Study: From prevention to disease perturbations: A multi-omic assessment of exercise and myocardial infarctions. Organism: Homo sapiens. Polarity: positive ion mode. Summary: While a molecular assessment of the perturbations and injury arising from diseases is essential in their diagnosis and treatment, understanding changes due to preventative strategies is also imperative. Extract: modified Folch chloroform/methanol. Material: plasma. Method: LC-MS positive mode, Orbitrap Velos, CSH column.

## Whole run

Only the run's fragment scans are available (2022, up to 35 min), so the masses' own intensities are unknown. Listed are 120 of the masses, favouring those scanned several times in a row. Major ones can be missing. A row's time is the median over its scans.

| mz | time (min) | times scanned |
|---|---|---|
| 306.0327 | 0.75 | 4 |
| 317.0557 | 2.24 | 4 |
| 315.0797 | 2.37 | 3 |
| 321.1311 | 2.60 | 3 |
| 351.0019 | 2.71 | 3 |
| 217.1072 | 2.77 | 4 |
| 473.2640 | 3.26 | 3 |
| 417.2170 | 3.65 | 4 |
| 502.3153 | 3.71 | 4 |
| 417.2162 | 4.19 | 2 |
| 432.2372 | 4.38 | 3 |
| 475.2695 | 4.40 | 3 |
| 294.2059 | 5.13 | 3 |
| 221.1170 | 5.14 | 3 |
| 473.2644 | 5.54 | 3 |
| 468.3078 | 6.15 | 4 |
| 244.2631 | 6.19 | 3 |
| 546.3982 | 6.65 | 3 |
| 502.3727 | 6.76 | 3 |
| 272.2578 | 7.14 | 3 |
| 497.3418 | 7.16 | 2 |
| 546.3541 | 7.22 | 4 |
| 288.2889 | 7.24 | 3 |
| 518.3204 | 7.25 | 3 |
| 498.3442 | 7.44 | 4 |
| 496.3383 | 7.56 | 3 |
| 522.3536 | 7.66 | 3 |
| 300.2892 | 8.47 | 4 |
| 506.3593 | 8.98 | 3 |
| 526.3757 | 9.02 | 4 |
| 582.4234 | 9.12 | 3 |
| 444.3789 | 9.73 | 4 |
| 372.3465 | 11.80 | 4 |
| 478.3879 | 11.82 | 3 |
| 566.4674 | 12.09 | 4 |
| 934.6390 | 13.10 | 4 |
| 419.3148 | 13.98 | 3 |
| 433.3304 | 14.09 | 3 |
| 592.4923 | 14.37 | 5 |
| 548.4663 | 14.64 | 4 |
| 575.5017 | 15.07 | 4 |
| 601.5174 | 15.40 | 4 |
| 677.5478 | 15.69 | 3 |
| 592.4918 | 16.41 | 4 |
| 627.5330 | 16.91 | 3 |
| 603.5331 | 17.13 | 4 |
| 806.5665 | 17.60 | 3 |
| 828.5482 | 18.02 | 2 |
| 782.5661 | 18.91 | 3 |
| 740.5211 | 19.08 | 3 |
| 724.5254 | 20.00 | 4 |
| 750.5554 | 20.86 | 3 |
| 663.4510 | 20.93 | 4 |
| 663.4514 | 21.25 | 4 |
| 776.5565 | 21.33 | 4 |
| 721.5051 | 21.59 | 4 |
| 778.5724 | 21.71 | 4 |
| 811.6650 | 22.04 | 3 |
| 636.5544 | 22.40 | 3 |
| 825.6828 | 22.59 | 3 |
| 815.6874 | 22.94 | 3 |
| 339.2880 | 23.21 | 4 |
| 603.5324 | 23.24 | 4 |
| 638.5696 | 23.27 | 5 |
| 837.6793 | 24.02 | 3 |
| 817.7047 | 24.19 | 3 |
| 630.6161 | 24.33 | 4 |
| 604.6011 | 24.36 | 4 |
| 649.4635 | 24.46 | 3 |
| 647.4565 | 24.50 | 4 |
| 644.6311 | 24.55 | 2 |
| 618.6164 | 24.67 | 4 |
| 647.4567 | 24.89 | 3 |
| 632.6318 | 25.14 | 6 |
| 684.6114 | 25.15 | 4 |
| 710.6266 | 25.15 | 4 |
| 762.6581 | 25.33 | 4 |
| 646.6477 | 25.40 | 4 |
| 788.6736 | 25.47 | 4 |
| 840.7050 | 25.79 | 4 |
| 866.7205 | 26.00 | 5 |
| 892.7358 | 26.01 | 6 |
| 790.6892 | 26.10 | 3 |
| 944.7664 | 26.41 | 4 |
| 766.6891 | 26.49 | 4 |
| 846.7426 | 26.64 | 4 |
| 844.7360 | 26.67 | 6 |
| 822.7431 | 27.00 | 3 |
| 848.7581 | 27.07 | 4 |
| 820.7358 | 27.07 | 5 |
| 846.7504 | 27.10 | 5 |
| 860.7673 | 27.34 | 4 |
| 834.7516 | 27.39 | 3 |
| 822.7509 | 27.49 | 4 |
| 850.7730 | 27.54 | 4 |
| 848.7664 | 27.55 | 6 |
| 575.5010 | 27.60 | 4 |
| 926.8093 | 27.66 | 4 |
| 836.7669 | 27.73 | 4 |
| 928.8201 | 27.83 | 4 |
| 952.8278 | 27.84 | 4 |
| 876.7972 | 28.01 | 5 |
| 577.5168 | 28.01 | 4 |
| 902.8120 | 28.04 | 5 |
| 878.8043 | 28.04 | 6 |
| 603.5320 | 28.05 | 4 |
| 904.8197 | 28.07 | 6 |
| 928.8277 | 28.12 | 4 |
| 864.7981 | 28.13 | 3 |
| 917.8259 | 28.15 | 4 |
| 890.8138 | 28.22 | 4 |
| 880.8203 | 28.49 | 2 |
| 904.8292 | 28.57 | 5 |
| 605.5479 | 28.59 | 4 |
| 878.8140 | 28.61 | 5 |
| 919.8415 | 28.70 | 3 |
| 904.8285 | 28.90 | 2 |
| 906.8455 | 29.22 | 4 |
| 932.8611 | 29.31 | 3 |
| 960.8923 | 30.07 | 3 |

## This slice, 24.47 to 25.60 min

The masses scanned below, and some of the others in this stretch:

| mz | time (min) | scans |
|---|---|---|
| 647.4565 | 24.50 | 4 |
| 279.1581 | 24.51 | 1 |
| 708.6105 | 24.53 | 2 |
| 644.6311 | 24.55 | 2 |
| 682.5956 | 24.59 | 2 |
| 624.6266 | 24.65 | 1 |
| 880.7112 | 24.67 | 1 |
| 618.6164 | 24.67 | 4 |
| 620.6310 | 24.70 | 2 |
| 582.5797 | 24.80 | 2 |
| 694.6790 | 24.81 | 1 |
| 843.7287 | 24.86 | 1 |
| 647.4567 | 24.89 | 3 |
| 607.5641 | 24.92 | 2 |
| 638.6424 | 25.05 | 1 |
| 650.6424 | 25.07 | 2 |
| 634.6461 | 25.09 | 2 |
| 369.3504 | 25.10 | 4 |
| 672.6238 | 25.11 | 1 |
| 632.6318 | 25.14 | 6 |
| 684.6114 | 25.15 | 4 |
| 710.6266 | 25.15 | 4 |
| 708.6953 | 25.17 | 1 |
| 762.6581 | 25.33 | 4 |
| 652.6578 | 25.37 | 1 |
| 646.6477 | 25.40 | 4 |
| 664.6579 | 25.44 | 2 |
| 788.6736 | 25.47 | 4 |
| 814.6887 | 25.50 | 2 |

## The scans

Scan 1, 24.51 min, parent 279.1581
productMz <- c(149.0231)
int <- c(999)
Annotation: Likely formula C16H22O4 ([M+H]+, ion C16H23O4+). Likely class: Benzene and substituted derivatives. This scan alone may not settle the call.
Assigned peaks: 149.0231 = C8H5O3+
Ranked candidates for C16H22O4 [M+H]+: 0.25 Dibutyl phthalate, CCCCOC(=O)c1ccccc1C(=O)OCCCC; 0.07 Diisobutyl phthalate, CC(C)COC(=O)c1ccccc1C(=O)OCC(C)C; 0.05 Octyl hydrogen phthalate, CCCCCCCCOC(=O)c1ccccc1C(=O)O; 0.63 not listed

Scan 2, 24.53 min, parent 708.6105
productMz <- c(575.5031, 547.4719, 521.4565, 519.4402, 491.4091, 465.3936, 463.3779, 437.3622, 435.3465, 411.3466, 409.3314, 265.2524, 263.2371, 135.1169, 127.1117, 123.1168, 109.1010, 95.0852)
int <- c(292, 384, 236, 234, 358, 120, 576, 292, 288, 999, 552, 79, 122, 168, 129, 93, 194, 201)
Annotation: triacylglycerol; TG 40:2; C43H78O6; [M+NH4]+.
Assigned peaks: 575.5031 = C37H67O4+; 547.4719 = C35H63O4+; 521.4565 = C33H61O4+; 519.4402 = C33H59O4+; 491.4091 = C31H55O4+; 465.3936 = C29H53O4+; 463.3779 = C29H51O4+; 437.3622 = C27H49O4+; 435.3465 = C27H47O4+; 411.3466 = C25H47O4+; 409.3314 = C25H45O4+; 265.2524 = C18H33O+; 263.2371 = C18H31O+; 135.1169 = C10H15+; 127.1117 = C8H15O+; 123.1168 = C9H15+; 109.1010 = C8H13+; 95.0852 = C7H11+

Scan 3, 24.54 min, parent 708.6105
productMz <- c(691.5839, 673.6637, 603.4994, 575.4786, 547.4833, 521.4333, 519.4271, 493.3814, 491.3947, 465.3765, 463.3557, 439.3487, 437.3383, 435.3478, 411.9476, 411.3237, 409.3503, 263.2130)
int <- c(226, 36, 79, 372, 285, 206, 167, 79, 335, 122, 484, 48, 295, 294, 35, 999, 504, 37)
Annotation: Ion formula C43H82NO6+; adduct and structure open. This scan alone may not settle the call. Much of the strong signal is not assigned to this ion.

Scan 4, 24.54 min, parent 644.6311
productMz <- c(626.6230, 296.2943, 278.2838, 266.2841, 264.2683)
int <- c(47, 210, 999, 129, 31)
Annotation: Ion formula C43H82NO2+; adduct and structure open. Likely class: Sphingolipids.
Assigned peaks: 626.6230 = C43H80NO+ (H2O lost); 296.2943 = C19H38NO+; 278.2838 = C19H36N+; 266.2841 = C18H36N+

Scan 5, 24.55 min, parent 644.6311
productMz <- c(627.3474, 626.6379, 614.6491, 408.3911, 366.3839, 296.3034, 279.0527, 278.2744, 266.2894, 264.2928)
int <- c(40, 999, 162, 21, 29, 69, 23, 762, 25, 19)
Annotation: Ion formula C43H82NO2+; adduct and structure open. This scan alone may not settle the call. Much of the strong signal is not assigned to this ion.

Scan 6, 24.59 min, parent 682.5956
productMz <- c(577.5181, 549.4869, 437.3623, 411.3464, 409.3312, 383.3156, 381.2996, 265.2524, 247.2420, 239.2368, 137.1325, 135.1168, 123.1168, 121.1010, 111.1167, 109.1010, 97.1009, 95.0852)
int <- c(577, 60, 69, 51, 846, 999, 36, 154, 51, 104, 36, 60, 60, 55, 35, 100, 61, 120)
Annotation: triacylglycerol; TG 38:1; C41H76O6; [M+NH4]+.
Assigned peaks: 577.5181 = C37H69O4+; 549.4869 = C35H65O4+; 437.3623 = C27H49O4+; 411.3464 = C25H47O4+; 409.3312 = C25H45O4+; 383.3156 = C23H43O4+; 265.2524 = C18H33O+; 247.2420 = C18H31+; 239.2368 = C16H31O+; 135.1168 = C10H15+; 123.1168 = C9H15+; 121.1010 = C9H13+; 109.1010 = C8H13+; 97.1009 = C7H13+; 95.0852 = C7H11+

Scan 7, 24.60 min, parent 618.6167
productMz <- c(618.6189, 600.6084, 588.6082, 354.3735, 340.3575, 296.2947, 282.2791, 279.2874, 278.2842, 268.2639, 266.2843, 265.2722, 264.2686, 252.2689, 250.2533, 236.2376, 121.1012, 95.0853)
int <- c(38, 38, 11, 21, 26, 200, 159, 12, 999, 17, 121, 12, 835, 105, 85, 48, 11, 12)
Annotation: Fragments are those of a ceramide. Mass fits Cer 41:1;O2, C41H81NO3, as [M+H-H2O]+. Only the total of carbons and double bonds is known.
Assigned peaks: 618.6189 = C41H80NO2+ (precursor); 296.2947 = C19H38NO+; 282.2791 = C18H36NO+; 278.2842 = C19H36N+; 266.2843 = C18H36N+; 264.2686 = C18H34N+; 252.2689 = C17H34N+; 250.2533 = C17H32N+; 236.2376 = C16H30N+

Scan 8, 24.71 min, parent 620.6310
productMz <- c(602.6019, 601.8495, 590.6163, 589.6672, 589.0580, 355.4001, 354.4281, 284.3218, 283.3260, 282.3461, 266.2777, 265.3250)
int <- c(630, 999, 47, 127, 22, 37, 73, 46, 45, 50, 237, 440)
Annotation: Ion formula C41H82NO2+; adduct and structure open. This scan alone may not settle the call. Much of the strong signal is not assigned to this ion.

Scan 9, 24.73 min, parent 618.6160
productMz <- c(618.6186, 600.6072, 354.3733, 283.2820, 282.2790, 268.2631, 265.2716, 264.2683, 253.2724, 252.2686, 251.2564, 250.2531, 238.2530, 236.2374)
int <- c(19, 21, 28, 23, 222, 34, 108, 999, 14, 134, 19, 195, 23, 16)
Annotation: Level 3: Cer 18:1;O2/23:0 | C41H81NO3 | [M+H-H2O]+.
Assigned peaks: 618.6186 = C41H80NO2+ (precursor); 282.2790 = C18H36NO+; 264.2683 = C18H34N+; 252.2686 = C17H34N+; 250.2531 = C17H32N+

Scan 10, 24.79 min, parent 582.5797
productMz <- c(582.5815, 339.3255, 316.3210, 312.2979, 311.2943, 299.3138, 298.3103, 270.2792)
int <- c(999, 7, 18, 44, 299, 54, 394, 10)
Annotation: Ion formula C37H76NO3+; adduct and structure open.
Assigned peaks: 582.5815 = C37H76NO3+ (precursor); 316.3210 = C19H42NO2+; 311.2943 = C20H39O2+; 298.3103 = C19H40NO+

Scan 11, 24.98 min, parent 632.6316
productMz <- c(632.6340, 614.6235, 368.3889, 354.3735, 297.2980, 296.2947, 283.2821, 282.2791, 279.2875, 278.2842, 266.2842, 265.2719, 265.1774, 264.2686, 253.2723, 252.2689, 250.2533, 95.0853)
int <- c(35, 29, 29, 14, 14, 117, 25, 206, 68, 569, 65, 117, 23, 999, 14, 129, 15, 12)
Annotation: Ion formula C42H82NO2+; adduct and structure open. Likely class: Sphingolipids.
Assigned peaks: 632.6340 = C42H82NO2+ (precursor); 296.2947 = C19H38NO+; 282.2791 = C18H36NO+; 278.2842 = C19H36N+; 266.2842 = C18H36N+; 264.2686 = C18H34N+; 252.2689 = C17H34N+

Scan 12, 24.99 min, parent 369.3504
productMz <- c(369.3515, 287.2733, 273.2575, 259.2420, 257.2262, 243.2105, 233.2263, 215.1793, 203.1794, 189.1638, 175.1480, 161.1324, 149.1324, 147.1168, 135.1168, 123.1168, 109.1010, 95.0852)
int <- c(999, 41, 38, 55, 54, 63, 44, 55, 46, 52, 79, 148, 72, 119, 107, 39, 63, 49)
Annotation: Ion formula C27H45+; adduct and structure open. Likely class: Steroids and steroid derivatives.
Assigned peaks: 369.3515 = C27H45+ (precursor); 287.2733 = C21H35+ (C6H10 lost); 273.2575 = C20H33+ (C7H12 lost); 259.2420 = C19H31+; 257.2262 = C19H29+; 243.2105 = C18H27+; 233.2263 = C17H29+; 215.1793 = C16H23+; 203.1794 = C15H23+; 189.1638 = C14H21+; 175.1480 = C13H19+; 161.1324 = C12H17+; 149.1324 = C11H17+; 147.1168 = C11H15+; 135.1168 = C10H15+; 123.1168 = C9H15+; 109.1010 = C8H13+; 95.0852 = C7H11+

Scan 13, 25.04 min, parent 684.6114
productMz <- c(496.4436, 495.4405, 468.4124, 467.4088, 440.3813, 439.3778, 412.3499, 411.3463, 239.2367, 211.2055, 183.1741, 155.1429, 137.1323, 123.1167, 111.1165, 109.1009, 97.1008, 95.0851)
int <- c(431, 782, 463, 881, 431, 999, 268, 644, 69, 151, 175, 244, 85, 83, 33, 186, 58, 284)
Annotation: Lipid: TG 38:0 (C41H78O6, [M+NH4]+).
Assigned peaks: 495.4405 = C31H59O4+; 467.4088 = C29H55O4+; 439.3778 = C27H51O4+; 411.3463 = C25H47O4+; 239.2367 = C16H31O+; 211.2055 = C14H27O+; 183.1741 = C12H23O+; 155.1429 = C10H19O+; 137.1323 = C10H17+; 123.1167 = C9H15+; 109.1009 = C8H13+; 97.1008 = C7H13+; 95.0851 = C7H11+

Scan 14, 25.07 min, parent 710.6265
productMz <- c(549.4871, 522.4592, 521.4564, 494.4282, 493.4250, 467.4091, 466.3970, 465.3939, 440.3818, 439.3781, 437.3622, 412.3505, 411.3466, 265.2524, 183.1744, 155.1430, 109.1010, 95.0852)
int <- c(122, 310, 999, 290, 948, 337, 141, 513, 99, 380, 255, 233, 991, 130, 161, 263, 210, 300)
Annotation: triacylglycerol; TG 40:1; C43H80O6; [M+NH4]+. Sum composition; the individual chains are not resolved.
Assigned peaks: 549.4871 = C35H65O4+; 521.4564 = C33H61O4+; 493.4250 = C31H57O4+; 467.4091 = C29H55O4+; 465.3939 = C29H53O4+; 439.3781 = C27H51O4+; 437.3622 = C27H49O4+; 411.3466 = C25H47O4+; 265.2524 = C18H33O+; 183.1744 = C12H23O+; 155.1430 = C10H19O+; 109.1010 = C8H13+; 95.0852 = C7H11+

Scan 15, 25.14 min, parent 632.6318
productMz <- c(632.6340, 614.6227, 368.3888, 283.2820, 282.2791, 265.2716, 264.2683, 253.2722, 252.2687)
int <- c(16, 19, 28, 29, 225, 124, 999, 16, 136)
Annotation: Fragments are those of a ceramide. Mass fits Cer 18:1;O2/24:0, C42H83NO3, as [M+H-H2O]+.
Assigned peaks: 632.6340 = C42H82NO2+ (precursor); 282.2791 = C18H36NO+; 264.2683 = C18H34N+; 252.2687 = C17H34N+

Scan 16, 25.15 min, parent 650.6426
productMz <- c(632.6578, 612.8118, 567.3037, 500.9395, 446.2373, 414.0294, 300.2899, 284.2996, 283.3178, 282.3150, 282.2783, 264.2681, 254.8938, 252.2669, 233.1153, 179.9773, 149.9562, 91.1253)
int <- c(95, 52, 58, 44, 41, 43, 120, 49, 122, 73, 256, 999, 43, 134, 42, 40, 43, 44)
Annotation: Lipid: Cer 18:1;O2/24:0 (C42H83NO3, [M+H]+). Double-bond positions are not determined.
Assigned peaks: 300.2899 = C18H38NO2+; 282.3150 = C19H40N+; 282.2783 = C18H36NO+; 264.2681 = C18H34N+

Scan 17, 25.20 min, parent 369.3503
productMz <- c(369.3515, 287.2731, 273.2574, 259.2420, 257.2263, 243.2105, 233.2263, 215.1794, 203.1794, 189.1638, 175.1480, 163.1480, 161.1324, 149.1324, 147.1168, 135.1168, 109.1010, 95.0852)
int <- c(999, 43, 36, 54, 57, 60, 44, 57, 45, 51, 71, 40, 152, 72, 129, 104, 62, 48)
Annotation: Ion formula C27H45+; adduct and structure open.
Assigned peaks: 369.3515 = C27H45+ (precursor); 287.2731 = C21H35+ (C6H10 lost); 273.2574 = C20H33+ (C7H12 lost); 259.2420 = C19H31+; 257.2263 = C19H29+; 243.2105 = C18H27+; 233.2263 = C17H29+; 215.1794 = C16H23+; 203.1794 = C15H23+; 189.1638 = C14H21+; 175.1480 = C13H19+; 163.1480 = C12H19+; 161.1324 = C12H17+; 149.1324 = C11H17+; 147.1168 = C11H15+; 135.1168 = C10H15+; 109.1010 = C8H13+; 95.0852 = C7H11+

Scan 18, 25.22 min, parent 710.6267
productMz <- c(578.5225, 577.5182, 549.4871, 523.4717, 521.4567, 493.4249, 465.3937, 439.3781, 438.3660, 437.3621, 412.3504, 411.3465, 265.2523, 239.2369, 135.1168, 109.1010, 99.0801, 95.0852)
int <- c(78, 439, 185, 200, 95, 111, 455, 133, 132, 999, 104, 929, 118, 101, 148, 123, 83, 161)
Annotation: Lipid: TG 40:1 (C43H80O6, [M+NH4]+). Sum composition; the individual chains are not resolved.
Assigned peaks: 577.5182 = C37H69O4+; 549.4871 = C35H65O4+; 523.4717 = C33H63O4+; 521.4567 = C33H61O4+; 493.4249 = C31H57O4+; 465.3937 = C29H53O4+; 439.3781 = C27H51O4+; 437.3621 = C27H49O4+; 411.3465 = C25H47O4+; 265.2523 = C18H33O+; 239.2369 = C16H31O+; 135.1168 = C10H15+; 109.1010 = C8H13+; 99.0801 = C6H11O+; 95.0852 = C7H11+

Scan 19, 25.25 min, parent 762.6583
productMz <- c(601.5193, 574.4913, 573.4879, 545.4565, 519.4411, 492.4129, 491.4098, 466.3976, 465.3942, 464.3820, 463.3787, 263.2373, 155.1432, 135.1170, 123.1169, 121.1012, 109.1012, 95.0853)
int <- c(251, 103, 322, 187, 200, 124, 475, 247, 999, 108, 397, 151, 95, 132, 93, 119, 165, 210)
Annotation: [M+NH4]+ of TG 44:3, C47H84O6 (rule-based lipid annotation).
Assigned peaks: 601.5193 = C39H69O4+; 573.4879 = C37H65O4+; 545.4565 = C35H61O4+; 519.4411 = C33H59O4+; 491.4098 = C31H55O4+; 465.3942 = C29H53O4+; 463.3787 = C29H51O4+; 263.2373 = C18H31O+; 155.1432 = C10H19O+; 135.1170 = C10H15+; 123.1169 = C9H15+; 121.1012 = C9H13+; 109.1012 = C8H13+; 95.0853 = C7H11+

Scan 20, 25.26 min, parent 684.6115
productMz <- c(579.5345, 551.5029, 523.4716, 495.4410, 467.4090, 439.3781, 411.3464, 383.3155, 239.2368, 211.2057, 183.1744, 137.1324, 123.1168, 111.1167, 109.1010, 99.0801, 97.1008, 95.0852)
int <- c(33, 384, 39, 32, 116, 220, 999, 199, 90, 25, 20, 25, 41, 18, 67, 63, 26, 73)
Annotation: triacylglycerol; TG 38:0; C41H78O6; [M+NH4]+. Sum composition; the individual chains are not resolved.
Assigned peaks: 551.5029 = C35H67O4+; 467.4090 = C29H55O4+; 439.3781 = C27H51O4+; 411.3464 = C25H47O4+; 383.3155 = C23H43O4+; 239.2368 = C16H31O+; 123.1168 = C9H15+; 109.1010 = C8H13+; 99.0801 = C6H11O+; 95.0852 = C7H11+

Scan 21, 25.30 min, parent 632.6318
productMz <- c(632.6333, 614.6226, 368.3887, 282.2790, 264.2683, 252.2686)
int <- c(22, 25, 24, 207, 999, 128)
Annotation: ceramide; Cer 18:1;O2/24:0; C42H83NO3; [M+H-H2O]+. Double-bond positions are not determined.
Assigned peaks: 632.6333 = C42H82NO2+ (precursor); 282.2790 = C18H36NO+; 264.2683 = C18H34N+; 252.2686 = C17H34N+

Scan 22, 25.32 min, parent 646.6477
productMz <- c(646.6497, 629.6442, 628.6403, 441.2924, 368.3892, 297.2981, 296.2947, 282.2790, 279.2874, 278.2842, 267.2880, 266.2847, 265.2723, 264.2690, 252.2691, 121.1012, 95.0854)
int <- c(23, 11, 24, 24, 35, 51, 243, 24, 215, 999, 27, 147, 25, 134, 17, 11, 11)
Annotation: Ion formula C43H84NO2+; adduct and structure open. Likely class: Sphingolipids.
Assigned peaks: 646.6497 = C43H84NO2+ (precursor); 296.2947 = C19H38NO+; 278.2842 = C19H36N+; 266.2847 = C18H36N+; 264.2690 = C18H34N+

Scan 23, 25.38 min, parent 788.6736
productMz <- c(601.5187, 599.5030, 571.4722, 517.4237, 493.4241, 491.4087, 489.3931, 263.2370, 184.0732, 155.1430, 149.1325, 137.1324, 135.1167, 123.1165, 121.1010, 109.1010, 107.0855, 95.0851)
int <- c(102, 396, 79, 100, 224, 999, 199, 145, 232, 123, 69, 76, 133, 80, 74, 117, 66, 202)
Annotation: Level 3: TG 46:4 | C49H86O6 | [M+NH4]+. Sum composition; the individual chains are not resolved.
Assigned peaks: 601.5187 = C39H69O4+; 599.5030 = C39H67O4+; 571.4722 = C37H63O4+; 517.4237 = C33H57O4+; 493.4241 = C31H57O4+; 491.4087 = C31H55O4+; 489.3931 = C31H53O4+; 263.2370 = C18H31O+; 155.1430 = C10H19O+; 149.1325 = C11H17+; 137.1324 = C10H17+; 135.1167 = C10H15+; 123.1165 = C9H15+; 121.1010 = C9H13+; 109.1010 = C8H13+; 107.0855 = C8H11+; 95.0851 = C7H11+

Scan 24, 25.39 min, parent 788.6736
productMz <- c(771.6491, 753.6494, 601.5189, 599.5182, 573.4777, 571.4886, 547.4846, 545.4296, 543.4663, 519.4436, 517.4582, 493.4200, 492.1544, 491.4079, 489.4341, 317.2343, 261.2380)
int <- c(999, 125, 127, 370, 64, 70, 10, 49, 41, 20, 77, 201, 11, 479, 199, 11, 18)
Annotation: Best ion formula, uncertain: C49H90NO6+.
Assigned peaks: 771.6491 = C49H87O6+ (NH3 lost); 601.5189 = C39H69O4+; 517.4582 = C34H61O3+; 491.4079 = C31H55O4+

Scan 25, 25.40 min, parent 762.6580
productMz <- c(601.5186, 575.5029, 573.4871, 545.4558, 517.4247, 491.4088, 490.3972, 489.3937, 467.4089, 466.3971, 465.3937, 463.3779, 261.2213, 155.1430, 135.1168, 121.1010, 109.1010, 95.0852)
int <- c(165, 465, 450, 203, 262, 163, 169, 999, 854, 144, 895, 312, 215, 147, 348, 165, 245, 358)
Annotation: triacylglycerol; TG 44:3; C47H84O6; [M+NH4]+.
Assigned peaks: 601.5186 = C39H69O4+; 575.5029 = C37H67O4+; 573.4871 = C37H65O4+; 545.4558 = C35H61O4+; 517.4247 = C33H57O4+; 491.4088 = C31H55O4+; 489.3937 = C31H53O4+; 467.4089 = C29H55O4+; 465.3937 = C29H53O4+; 463.3779 = C29H51O4+; 261.2213 = C18H29O+; 155.1430 = C10H19O+; 135.1168 = C10H15+; 121.1010 = C9H13+; 109.1010 = C8H13+; 95.0852 = C7H11+

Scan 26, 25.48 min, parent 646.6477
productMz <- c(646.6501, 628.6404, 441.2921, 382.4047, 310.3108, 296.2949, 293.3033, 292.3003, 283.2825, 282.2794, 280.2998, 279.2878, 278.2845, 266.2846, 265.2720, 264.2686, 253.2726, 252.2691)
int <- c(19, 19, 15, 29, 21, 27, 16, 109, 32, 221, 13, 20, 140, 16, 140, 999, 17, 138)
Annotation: ceramide; Cer 18:1;O2/25:0; C43H85NO3; [M+H-H2O]+. Double-bond positions are not determined.
Assigned peaks: 646.6501 = C43H84NO2+ (precursor); 292.3003 = C20H38N+; 282.2794 = C18H36NO+; 278.2845 = C19H36N+; 264.2686 = C18H34N+; 252.2691 = C17H34N+

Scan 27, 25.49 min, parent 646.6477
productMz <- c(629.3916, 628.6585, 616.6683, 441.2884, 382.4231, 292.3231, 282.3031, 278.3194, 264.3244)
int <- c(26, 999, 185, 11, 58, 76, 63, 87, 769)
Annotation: Ion formula C43H84NO2+; adduct and structure open. This scan alone may not settle the call. Much of the strong signal is not assigned to this ion.

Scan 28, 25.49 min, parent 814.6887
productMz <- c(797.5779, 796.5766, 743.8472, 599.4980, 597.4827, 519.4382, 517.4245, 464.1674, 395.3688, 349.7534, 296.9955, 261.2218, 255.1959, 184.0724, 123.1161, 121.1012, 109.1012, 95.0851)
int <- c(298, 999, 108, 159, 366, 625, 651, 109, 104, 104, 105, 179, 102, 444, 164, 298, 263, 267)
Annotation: Level 3: TG 48:5 | C51H88O6 | [M+NH4]+.
Assigned peaks: 519.4382 = C33H59O4+; 517.4245 = C33H57O4+; 261.2218 = C18H29O+; 255.1959 = C15H27O3+; 123.1161 = C9H15+; 121.1012 = C9H13+; 109.1012 = C8H13+; 95.0851 = C7H11+

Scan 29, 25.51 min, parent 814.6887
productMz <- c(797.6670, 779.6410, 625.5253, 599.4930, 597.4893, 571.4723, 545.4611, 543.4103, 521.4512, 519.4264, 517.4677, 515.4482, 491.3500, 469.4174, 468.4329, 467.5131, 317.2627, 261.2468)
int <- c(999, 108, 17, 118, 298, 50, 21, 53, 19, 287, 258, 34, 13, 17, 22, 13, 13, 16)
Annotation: Ion formula C51H92NO6+; adduct and structure open. Likely class: Glycerolipids. This scan alone may not settle the call.
Assigned peaks: 797.6670 = C51H89O6+ (NH3 lost); 597.4893 = C39H65O4+; 571.4723 = C37H63O4+; 519.4264 = C32H57NO4+•

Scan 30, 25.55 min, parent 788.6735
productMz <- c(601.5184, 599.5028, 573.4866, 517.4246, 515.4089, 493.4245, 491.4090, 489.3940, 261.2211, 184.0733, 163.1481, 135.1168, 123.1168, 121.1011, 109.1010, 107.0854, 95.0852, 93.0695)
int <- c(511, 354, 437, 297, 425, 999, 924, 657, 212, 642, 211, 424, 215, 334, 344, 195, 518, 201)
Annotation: Lipid: TG 46:4 (C49H86O6, [M+NH4]+). Sum composition; the individual chains are not resolved.
Assigned peaks: 601.5184 = C39H69O4+; 599.5028 = C39H67O4+; 573.4866 = C37H65O4+; 517.4246 = C33H57O4+; 515.4089 = C33H55O4+; 493.4245 = C31H57O4+; 491.4090 = C31H55O4+; 489.3940 = C31H53O4+; 261.2211 = C18H29O+; 163.1481 = C12H19+; 135.1168 = C10H15+; 123.1168 = C9H15+; 121.1011 = C9H13+; 109.1010 = C8H13+; 107.0854 = C8H11+; 95.0852 = C7H11+; 93.0695 = C7H9+

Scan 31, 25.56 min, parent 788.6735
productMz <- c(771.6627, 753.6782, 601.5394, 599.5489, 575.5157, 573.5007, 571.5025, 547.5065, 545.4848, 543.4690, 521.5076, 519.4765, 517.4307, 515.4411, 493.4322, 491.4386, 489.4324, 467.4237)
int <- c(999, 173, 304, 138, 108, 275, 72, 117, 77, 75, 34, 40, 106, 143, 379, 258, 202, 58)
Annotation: Ion formula C49H90NO6+; adduct and structure open. This scan alone may not settle the call.

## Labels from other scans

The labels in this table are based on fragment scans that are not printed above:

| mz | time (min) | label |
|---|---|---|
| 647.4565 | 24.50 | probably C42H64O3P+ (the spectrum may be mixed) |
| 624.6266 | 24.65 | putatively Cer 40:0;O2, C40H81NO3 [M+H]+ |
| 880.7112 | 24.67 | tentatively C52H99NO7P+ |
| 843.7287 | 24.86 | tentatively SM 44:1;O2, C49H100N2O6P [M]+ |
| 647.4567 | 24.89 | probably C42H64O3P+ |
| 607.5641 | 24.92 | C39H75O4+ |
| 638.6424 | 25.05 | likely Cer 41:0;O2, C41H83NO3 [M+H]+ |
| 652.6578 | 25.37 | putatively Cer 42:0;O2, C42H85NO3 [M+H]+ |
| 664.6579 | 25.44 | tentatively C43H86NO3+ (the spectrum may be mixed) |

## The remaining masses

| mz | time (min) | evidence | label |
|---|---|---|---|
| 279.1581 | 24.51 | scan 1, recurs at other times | probably C16H22O4 [M+H]+ (perhaps background, or a peak's tail) |
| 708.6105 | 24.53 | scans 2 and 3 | TG 40:2, C43H78O6 [M+NH4]+ |
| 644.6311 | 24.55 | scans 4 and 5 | C43H82NO2+ |
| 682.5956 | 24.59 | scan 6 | TG 38:1, C41H76O6 [M+NH4]+ |
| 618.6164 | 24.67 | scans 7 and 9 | Cer 41:1;O2, C41H81NO3 [M+H-H2O]+ |
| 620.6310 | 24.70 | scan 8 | probably C41H82NO2+ (the spectrum may be mixed) |
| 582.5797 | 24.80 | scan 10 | C37H76NO3+ |
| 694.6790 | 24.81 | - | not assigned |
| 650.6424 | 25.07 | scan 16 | Cer 18:1;O2/24:0, C42H83NO3 [M+H]+ |
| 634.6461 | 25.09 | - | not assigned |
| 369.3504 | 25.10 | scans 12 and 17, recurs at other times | C27H45+ (perhaps background, or a peak's tail) |
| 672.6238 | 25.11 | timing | probably [M+Na]+ of the molecule that gives 650.6424 (Cer 18:1;O2/24:0) |
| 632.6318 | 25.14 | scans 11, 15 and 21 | Cer 18:1;O2/24:0, C42H83NO3 [M+H-H2O]+ |
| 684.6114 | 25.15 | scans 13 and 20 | TG 38:0, C41H78O6 [M+NH4]+ |
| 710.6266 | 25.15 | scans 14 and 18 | TG 40:1, C43H80O6 [M+NH4]+ |
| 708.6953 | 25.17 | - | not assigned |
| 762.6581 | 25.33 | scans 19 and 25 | TG 44:3, C47H84O6 [M+NH4]+ |
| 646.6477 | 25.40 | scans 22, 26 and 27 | Cer 18:1;O2/25:0, C43H85NO3 [M+H-H2O]+ |
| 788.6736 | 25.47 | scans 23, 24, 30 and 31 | TG 46:4, C49H86O6 [M+NH4]+ |
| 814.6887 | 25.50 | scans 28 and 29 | TG 48:5, C51H88O6 [M+NH4]+ |

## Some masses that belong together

- At 25.07 min, 2 masses probably come from one molecule, Cer 18:1;O2/24:0 (C42H83NO3): 650.6424 [M+H]+ and 672.6238 [M+Na]+.